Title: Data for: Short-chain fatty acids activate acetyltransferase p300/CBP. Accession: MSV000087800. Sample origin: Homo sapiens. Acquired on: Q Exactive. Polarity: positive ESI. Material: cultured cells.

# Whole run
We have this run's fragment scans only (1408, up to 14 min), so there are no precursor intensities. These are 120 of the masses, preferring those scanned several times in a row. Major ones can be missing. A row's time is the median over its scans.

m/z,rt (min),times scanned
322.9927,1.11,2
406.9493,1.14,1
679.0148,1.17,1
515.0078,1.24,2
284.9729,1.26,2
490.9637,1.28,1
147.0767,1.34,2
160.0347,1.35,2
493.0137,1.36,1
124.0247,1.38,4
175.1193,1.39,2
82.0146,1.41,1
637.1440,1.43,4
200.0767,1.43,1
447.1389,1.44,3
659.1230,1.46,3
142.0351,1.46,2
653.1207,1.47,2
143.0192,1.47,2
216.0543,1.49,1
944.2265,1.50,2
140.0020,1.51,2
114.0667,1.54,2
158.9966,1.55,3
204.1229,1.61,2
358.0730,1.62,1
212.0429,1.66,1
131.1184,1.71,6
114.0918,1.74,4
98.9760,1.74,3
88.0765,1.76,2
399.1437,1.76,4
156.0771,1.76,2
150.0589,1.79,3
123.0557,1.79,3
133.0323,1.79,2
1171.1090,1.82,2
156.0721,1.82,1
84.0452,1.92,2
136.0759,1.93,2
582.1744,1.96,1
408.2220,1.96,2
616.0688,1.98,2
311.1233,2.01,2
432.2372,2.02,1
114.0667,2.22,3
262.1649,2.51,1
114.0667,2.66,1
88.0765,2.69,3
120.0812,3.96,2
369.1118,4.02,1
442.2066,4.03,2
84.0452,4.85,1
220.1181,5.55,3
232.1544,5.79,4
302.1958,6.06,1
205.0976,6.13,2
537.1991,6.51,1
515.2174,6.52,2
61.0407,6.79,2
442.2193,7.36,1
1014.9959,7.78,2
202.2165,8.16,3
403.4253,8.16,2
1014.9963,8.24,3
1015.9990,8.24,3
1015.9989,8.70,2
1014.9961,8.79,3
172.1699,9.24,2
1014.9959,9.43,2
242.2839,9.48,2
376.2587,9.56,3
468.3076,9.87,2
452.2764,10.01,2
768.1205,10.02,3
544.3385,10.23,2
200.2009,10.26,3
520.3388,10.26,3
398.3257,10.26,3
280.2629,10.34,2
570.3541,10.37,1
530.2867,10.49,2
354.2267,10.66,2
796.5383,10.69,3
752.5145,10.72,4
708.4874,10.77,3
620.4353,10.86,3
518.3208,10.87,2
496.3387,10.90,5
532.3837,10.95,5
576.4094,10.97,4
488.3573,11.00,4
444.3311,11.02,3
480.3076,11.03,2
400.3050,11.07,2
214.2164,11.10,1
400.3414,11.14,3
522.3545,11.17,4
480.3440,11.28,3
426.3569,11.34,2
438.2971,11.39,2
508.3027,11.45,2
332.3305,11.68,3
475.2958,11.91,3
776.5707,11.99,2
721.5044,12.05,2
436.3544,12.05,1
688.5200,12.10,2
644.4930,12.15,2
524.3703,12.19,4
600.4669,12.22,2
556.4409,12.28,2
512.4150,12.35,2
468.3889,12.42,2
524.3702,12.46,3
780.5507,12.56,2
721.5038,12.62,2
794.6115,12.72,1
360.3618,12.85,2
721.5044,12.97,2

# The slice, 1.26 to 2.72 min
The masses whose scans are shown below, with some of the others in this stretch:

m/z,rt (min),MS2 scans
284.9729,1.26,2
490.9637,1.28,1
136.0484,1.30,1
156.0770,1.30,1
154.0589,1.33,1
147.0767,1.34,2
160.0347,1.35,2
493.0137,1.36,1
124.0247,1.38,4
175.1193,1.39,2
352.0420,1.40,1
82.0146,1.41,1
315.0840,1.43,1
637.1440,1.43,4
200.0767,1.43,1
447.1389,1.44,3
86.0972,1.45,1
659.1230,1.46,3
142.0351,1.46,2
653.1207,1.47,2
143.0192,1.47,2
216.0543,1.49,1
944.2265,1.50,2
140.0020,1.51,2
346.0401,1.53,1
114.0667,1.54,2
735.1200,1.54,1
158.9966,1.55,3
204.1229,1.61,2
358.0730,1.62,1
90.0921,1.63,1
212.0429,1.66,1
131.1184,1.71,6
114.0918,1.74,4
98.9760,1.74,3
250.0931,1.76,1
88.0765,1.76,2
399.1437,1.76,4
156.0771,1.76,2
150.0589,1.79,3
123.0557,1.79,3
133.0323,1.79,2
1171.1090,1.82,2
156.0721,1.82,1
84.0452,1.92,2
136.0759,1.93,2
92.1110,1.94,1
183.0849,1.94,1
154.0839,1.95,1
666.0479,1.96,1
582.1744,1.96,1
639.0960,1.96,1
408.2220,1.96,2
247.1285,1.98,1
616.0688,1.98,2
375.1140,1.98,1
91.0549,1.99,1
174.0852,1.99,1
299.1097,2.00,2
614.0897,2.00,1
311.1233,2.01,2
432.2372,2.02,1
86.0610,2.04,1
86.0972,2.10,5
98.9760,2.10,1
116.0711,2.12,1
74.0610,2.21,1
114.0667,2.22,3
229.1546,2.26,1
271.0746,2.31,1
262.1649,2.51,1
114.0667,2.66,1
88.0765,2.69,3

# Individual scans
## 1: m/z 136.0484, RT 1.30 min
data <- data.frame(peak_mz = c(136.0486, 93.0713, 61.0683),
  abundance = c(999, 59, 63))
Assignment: Ion formula probably C4H7N3NaO+. Another ion of the same compound would help confirm this.

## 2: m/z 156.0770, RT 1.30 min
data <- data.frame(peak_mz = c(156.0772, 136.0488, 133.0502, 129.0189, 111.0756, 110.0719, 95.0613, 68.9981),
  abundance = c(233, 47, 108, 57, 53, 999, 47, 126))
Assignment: [M+H]+ of C6H9N3O2, probably histidine, NC(Cc1c[nH]cn1)C(=O)O. Class: Carboxylic acids and derivatives.
Candidates for C6H9N3O2 [M+H]+, with the chance of each:
histidine, NC(Cc1c[nH]cn1)C(=O)O (85%)
[2-amino-2-(1H-imidazol-5-yl)ethyl] formate, NC(COC=O)c1cnc[nH]1 (4%)
other (11%)
Peak assignments:
68.9981 = C3HO2+ loss of C3H9N3
95.0613 = C5H7N2+ loss of CH3NO2
110.0719 = C5H8N3+ histidine immonium
156.0772 = C6H10N3O2+ (precursor)

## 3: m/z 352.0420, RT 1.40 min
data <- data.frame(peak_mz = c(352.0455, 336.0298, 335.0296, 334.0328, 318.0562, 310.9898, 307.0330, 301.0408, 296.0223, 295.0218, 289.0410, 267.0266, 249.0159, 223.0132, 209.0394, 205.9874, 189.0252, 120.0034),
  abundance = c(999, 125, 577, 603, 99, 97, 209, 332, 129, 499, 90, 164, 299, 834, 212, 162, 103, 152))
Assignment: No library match. Formula: undetermined. Precursor loses H2O to 334.0328, H2S to 318.0562.

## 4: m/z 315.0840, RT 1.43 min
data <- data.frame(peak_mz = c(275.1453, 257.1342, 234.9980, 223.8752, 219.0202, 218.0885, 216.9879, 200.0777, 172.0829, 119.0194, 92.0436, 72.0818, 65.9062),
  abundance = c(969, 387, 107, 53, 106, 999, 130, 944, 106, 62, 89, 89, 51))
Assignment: The ion is C12H20KO7+. Another ion of the same compound would help confirm this. Some main peaks are unassigned, so the spectrum may be mixed.

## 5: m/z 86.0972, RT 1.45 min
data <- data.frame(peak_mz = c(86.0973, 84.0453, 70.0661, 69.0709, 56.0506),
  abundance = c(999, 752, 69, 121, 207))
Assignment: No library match. Formula: undetermined. Precursor loses NH3 to 69.0709. Low-mass fragments fit 70.0661 C4H8N+, 69.0709 C5H9+, 56.0506 C3H6N+.

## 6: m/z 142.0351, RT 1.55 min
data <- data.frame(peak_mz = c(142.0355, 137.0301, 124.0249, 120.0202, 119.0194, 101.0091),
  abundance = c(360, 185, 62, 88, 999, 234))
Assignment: Likely magnesium adduct ion: MgC4H8NO3+.

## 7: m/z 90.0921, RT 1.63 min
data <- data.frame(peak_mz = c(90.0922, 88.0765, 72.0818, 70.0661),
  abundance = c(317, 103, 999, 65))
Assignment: C4H12NO+; most likely C4H11NO as [M+H]+. No structure assigned.
Candidates for C4H11NO [M+H]+, with the chance of each:
Dimethylethanolamine, CN(C)CCO (20%)
2-(ethylamino)ethanol, CCNCCO (4%)
other (76%)
Peak assignments:
72.0818 = C4H10N+ loss of H2O
90.0922 = C4H12NO+ (precursor)

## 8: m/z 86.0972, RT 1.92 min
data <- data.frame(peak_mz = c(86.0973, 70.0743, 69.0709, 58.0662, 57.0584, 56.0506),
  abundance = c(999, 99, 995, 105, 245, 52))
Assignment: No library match. Formula: undetermined. Precursor loses NH3 to 69.0709, C2H4 to 58.0662. Low-mass fragments fit 69.0709 C5H9+, 58.0662 C3H8N+, 56.0506 C3H6N+.

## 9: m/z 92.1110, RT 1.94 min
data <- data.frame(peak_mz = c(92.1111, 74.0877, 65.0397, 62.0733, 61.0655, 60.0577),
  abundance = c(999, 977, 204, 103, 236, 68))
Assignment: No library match. Formula: undetermined.

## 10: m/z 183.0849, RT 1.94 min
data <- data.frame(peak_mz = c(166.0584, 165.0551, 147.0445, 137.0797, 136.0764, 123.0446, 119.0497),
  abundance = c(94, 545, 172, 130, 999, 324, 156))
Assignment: [M+H]+ of C9H11NO3, probably Tyrosine, NC(Cc1ccc(O)cc1)C(=O)O. Class: Carboxylic acids and derivatives. The selected precursor is its M+1 isotope peak.

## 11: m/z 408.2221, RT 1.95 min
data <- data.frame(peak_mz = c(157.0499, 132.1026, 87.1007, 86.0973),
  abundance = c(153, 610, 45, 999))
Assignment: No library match. Tentative formulas, best first: C18H34NO9+ 0.83; C22H34NO4S+ 0.10. Low-mass fragments fit 86.0973 C5H12N+.

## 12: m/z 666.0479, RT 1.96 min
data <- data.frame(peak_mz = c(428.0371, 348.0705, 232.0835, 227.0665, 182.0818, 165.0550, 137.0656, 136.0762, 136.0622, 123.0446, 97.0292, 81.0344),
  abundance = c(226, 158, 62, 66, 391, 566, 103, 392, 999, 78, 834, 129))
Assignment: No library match. Formula: undetermined. Low-mass fragments fit 97.0292 C5H5O2+, 81.0344 C5H5O+.

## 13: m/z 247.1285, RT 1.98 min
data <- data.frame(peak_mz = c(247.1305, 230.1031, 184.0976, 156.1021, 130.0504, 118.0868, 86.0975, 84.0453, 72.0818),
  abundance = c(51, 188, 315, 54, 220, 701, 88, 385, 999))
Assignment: [M+H]+ of C10H18N2O5, probably gamma-glutamylvaline, CC(C)C(NC(=O)CCC(N)C(=O)O)C(=O)O. Class: Carboxylic acids and derivatives.
Candidates for C10H18N2O5 [M+H]+, with the chance of each:
gamma-glutamylvaline, CC(C)C(NC(=O)CCC(N)C(=O)O)C(=O)O (71%)
2-amino-5-[[(1S)-1-carboxybutyl]amino]-5-oxopentanoic acid, CCCC(NC(=O)CCC(N)C(=O)O)C(=O)O (4%)
other (25%)
Peak assignments:
72.0818 = C4H10N+ valine immonium
84.0453 = C4H6NO+ loss of C6H13NO4
86.0975 = C5H12N+ loss of C5H7NO5
118.0868 = C5H12NO2+ loss of C5H7NO3
130.0504 = C5H8NO3+ loss of C5H11NO2
156.1021 = C8H14NO2+ loss of C2H5NO3
184.0976 = C9H14NO3+ loss of CH5NO2
230.1031 = C10H16NO5+ loss of NH3
247.1305 = C10H19N2O5+ (precursor)

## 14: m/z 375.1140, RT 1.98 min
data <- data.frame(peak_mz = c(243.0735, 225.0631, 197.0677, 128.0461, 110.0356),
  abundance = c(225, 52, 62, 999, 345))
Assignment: [M+H]+ of C13H18N4O9, probably Nc1c(C(=O)NC(CC(=O)O)C(=O)O)ncn1C1OC(CO)C(O)C1O. Class: Purine nucleosides.
Candidates for C13H18N4O9 [M+H]+, with the chance of each:
Nc1c(C(=O)NC(CC(=O)O)C(=O)O)ncn1C1OC(CO)C(O)C1O (74%)
other (26%)
Peak assignments:
110.0356 = C4H4N3O+
128.0461 = C4H6N3O2+
225.0631 = C8H9N4O4+ loss of C5H10O5
243.0735 = C8H11N4O5+ loss of C5H8O4

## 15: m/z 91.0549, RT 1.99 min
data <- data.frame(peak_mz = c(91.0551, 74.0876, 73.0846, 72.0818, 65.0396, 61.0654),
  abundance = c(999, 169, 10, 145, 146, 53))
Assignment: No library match. Formula: undetermined. Low-mass fragments fit 65.0396 C5H5+.

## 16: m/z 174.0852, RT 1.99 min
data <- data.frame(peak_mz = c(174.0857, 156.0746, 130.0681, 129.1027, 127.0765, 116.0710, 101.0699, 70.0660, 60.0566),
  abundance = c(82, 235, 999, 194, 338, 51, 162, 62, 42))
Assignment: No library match. Formula: undetermined. Precursor loses H2O to 156.0746.

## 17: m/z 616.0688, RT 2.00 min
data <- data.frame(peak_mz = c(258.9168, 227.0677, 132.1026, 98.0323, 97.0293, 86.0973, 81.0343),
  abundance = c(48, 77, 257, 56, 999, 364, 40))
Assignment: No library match. Formula: undetermined. Low-mass fragments fit 97.0293 C5H5O2+, 86.0973 C5H12N+.

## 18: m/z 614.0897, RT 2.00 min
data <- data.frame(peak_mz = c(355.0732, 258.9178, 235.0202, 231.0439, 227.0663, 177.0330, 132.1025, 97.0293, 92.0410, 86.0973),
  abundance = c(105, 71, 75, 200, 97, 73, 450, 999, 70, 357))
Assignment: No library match. Formula: undetermined. Low-mass fragments fit 97.0293 C5H5O2+, 86.0973 C5H12N+.

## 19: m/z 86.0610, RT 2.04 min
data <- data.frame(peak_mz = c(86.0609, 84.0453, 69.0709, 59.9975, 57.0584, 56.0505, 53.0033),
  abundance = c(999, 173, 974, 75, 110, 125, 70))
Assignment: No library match. Formula: undetermined. Precursor loses CH2O to 56.0505. Low-mass fragments fit 84.0453 C4H6NO+, 56.0505 C3H6N+.

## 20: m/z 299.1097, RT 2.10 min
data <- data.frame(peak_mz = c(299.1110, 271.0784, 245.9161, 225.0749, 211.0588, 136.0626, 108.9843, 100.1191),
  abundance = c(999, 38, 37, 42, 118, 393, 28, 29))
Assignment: The ion is C12H20NaO7+.

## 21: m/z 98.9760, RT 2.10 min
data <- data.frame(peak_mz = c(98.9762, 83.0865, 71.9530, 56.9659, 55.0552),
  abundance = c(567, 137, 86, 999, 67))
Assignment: Reads as inorganic or metal-containing ion.

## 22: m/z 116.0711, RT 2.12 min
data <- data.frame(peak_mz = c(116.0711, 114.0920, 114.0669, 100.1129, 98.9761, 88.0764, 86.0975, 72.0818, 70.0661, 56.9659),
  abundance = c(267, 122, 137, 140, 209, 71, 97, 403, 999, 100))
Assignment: [M+H]+ of C5H9NO2; a weak lead is Proline, O=C(O)C1CCCN1 or something close to it. Class: Carboxylic acids and derivatives.
Candidates for C5H9NO2 [M+H]+, with the chance of each:
Proline, O=C(O)C1CCCN1 (47%)
other (53%)
Peak assignments:
70.0661 = C4H8N+ loss of CH2O2
72.0818 = C4H10N+ loss of CO2
88.0764 = C4H10NO+ loss of CO
116.0711 = C5H10NO2+ (precursor)

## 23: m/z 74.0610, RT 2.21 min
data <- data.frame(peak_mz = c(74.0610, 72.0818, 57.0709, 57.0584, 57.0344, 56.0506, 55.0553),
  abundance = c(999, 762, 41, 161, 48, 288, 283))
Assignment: Ion formula probably C3H8NO+.

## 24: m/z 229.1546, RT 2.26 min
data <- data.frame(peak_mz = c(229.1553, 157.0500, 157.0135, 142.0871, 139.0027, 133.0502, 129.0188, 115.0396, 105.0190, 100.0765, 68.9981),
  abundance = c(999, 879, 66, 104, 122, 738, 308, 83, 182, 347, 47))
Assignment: Ion formula probably C11H21N2O3+. The call may need more than this one scan. Some main peaks are unassigned, so the spectrum may be mixed.

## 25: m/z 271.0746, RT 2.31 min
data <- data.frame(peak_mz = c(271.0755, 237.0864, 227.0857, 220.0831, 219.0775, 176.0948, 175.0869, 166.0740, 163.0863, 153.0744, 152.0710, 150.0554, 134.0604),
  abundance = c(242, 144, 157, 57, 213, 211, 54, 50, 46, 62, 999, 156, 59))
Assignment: [M+H]+ of C11H14N2O4S; best candidate, uncertain: Cc1ncc(CO)c(C2NC(C(=O)O)CS2)c1O.
Candidates for C11H14N2O4S [M+H]+, with the chance of each:
Cc1ncc(CO)c(C2NC(C(=O)O)CS2)c1O (54%)
Cc1ncc(CO)c(C=NC(CS)C(=O)O)c1O (in silico) (7%)
other (39%)
Peak assignments:
134.0604 = C8H8NO+ loss of C3H7NO3S
150.0554 = C8H8NO2+ loss of C3H7NO2S
152.0710 = C8H10NO2+ loss of C3H5NO2S
163.0863 = C9H11N2O+ loss of C2H4O3S
175.0869 = C10H11N2O+ loss of CH4O3S
176.0948 = C10H12N2O+•
219.0775 = C11H11N2O3+
227.0857 = C10H15N2O2S+ loss of CO2
271.0755 = C11H15N2O4S+ (precursor)

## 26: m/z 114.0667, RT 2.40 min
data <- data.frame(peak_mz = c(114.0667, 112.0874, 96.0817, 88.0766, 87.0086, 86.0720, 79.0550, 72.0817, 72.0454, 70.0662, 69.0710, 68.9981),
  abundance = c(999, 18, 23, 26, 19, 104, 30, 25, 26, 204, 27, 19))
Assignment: The ion is C4H8N3O+.

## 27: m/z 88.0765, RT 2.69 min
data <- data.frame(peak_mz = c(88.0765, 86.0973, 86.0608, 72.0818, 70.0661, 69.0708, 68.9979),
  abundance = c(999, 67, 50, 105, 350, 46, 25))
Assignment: Ion formula probably C4H10NO+.
Peak assignments:
70.0661 = C4H8N+ loss of H2O
88.0765 = C4H10NO+ (precursor)

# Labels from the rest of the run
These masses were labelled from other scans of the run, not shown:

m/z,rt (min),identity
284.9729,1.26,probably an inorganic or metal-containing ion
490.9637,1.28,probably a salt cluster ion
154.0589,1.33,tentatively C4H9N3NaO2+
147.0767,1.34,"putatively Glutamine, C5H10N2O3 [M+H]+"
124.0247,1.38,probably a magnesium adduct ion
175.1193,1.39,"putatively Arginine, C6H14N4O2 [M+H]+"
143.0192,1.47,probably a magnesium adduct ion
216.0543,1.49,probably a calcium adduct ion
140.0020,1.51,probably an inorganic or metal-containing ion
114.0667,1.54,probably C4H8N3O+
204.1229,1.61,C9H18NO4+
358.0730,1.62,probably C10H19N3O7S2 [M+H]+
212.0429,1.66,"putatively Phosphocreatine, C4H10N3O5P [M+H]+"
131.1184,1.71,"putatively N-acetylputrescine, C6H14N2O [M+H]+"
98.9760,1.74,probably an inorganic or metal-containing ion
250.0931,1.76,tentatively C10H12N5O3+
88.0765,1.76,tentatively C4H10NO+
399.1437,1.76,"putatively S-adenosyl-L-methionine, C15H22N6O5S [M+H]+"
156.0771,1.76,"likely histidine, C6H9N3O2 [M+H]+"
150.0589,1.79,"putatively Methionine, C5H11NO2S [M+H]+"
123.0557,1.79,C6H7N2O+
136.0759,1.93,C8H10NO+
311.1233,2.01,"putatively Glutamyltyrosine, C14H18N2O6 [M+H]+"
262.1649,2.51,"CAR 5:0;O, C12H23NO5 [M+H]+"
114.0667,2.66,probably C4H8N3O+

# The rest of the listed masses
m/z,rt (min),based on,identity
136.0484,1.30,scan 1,tentatively C4H7N3NaO+
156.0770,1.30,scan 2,"likely histidine, C6H9N3O2 [M+H]+"
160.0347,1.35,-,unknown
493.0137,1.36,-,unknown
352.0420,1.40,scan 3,unknown
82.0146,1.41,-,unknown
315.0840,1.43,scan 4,probably C12H20KO7+ (the spectrum may be mixed)
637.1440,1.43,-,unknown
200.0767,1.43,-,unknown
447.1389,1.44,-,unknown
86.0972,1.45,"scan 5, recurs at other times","unknown (perhaps background, or a peak's tail)"
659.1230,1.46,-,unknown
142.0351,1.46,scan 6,probably a magnesium adduct ion
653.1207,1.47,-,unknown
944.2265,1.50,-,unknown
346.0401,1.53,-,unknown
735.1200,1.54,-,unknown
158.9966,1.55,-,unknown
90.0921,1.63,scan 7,probably C4H11NO [M+H]+
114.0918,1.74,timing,probably [M+H-NH3]+ of the molecule that gives 131.1184 (putatively N-acetylputrescine)
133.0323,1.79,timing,probably [M+H-NH3]+ of the molecule that gives 150.0589 (putatively Methionine)
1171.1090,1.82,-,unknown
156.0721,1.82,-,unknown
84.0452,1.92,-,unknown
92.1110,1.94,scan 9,unknown
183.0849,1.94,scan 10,perhaps an isotope peak of C9H12NO3+
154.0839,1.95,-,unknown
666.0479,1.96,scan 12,unknown
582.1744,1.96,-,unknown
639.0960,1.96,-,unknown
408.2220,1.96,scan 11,unknown
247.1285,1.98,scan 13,"likely gamma-glutamylvaline, C10H18N2O5 [M+H]+"
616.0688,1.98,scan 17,unknown
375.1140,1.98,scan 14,"likely Nc1c(C(=O)NC(CC(=O)O)C(=O)O)ncn1C1OC(CO)C(O)C1O, C13H18N4O9 [M+H]+"
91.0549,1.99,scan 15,unknown
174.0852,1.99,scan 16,unknown
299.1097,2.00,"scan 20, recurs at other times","probably C12H20NaO7+ (perhaps background, or a peak's tail)"
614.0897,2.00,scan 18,unknown
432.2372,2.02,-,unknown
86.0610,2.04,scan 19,unknown
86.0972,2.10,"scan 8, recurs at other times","unknown (perhaps background, or a peak's tail)"
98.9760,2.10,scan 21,probably an inorganic or metal-containing ion
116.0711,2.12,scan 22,"tentatively Proline or an isomer, C5H9NO2 [M+H]+"
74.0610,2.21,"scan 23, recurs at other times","tentatively C3H8NO+ (perhaps background, or a peak's tail)"
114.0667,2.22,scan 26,probably C4H8N3O+
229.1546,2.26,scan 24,tentatively C11H21N2O3+ (the spectrum may be mixed)
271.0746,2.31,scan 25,"tentatively Cc1ncc(CO)c(C2NC(C(=O)O)CS2)c1O, C11H14N2O4S [M+H]+"
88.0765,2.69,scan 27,tentatively C4H10NO+

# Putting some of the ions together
- At 1.71 min, 2 masses probably come from one molecule, putatively N-acetylputrescine (C6H14N2O): 131.1184 [M+H]+ and 114.0918 [M+H-NH3]+.
- At 1.79 min, 2 masses probably come from one molecule, putatively Methionine (C5H11NO2S): 150.0589 [M+H]+ and 133.0323 [M+H-NH3]+.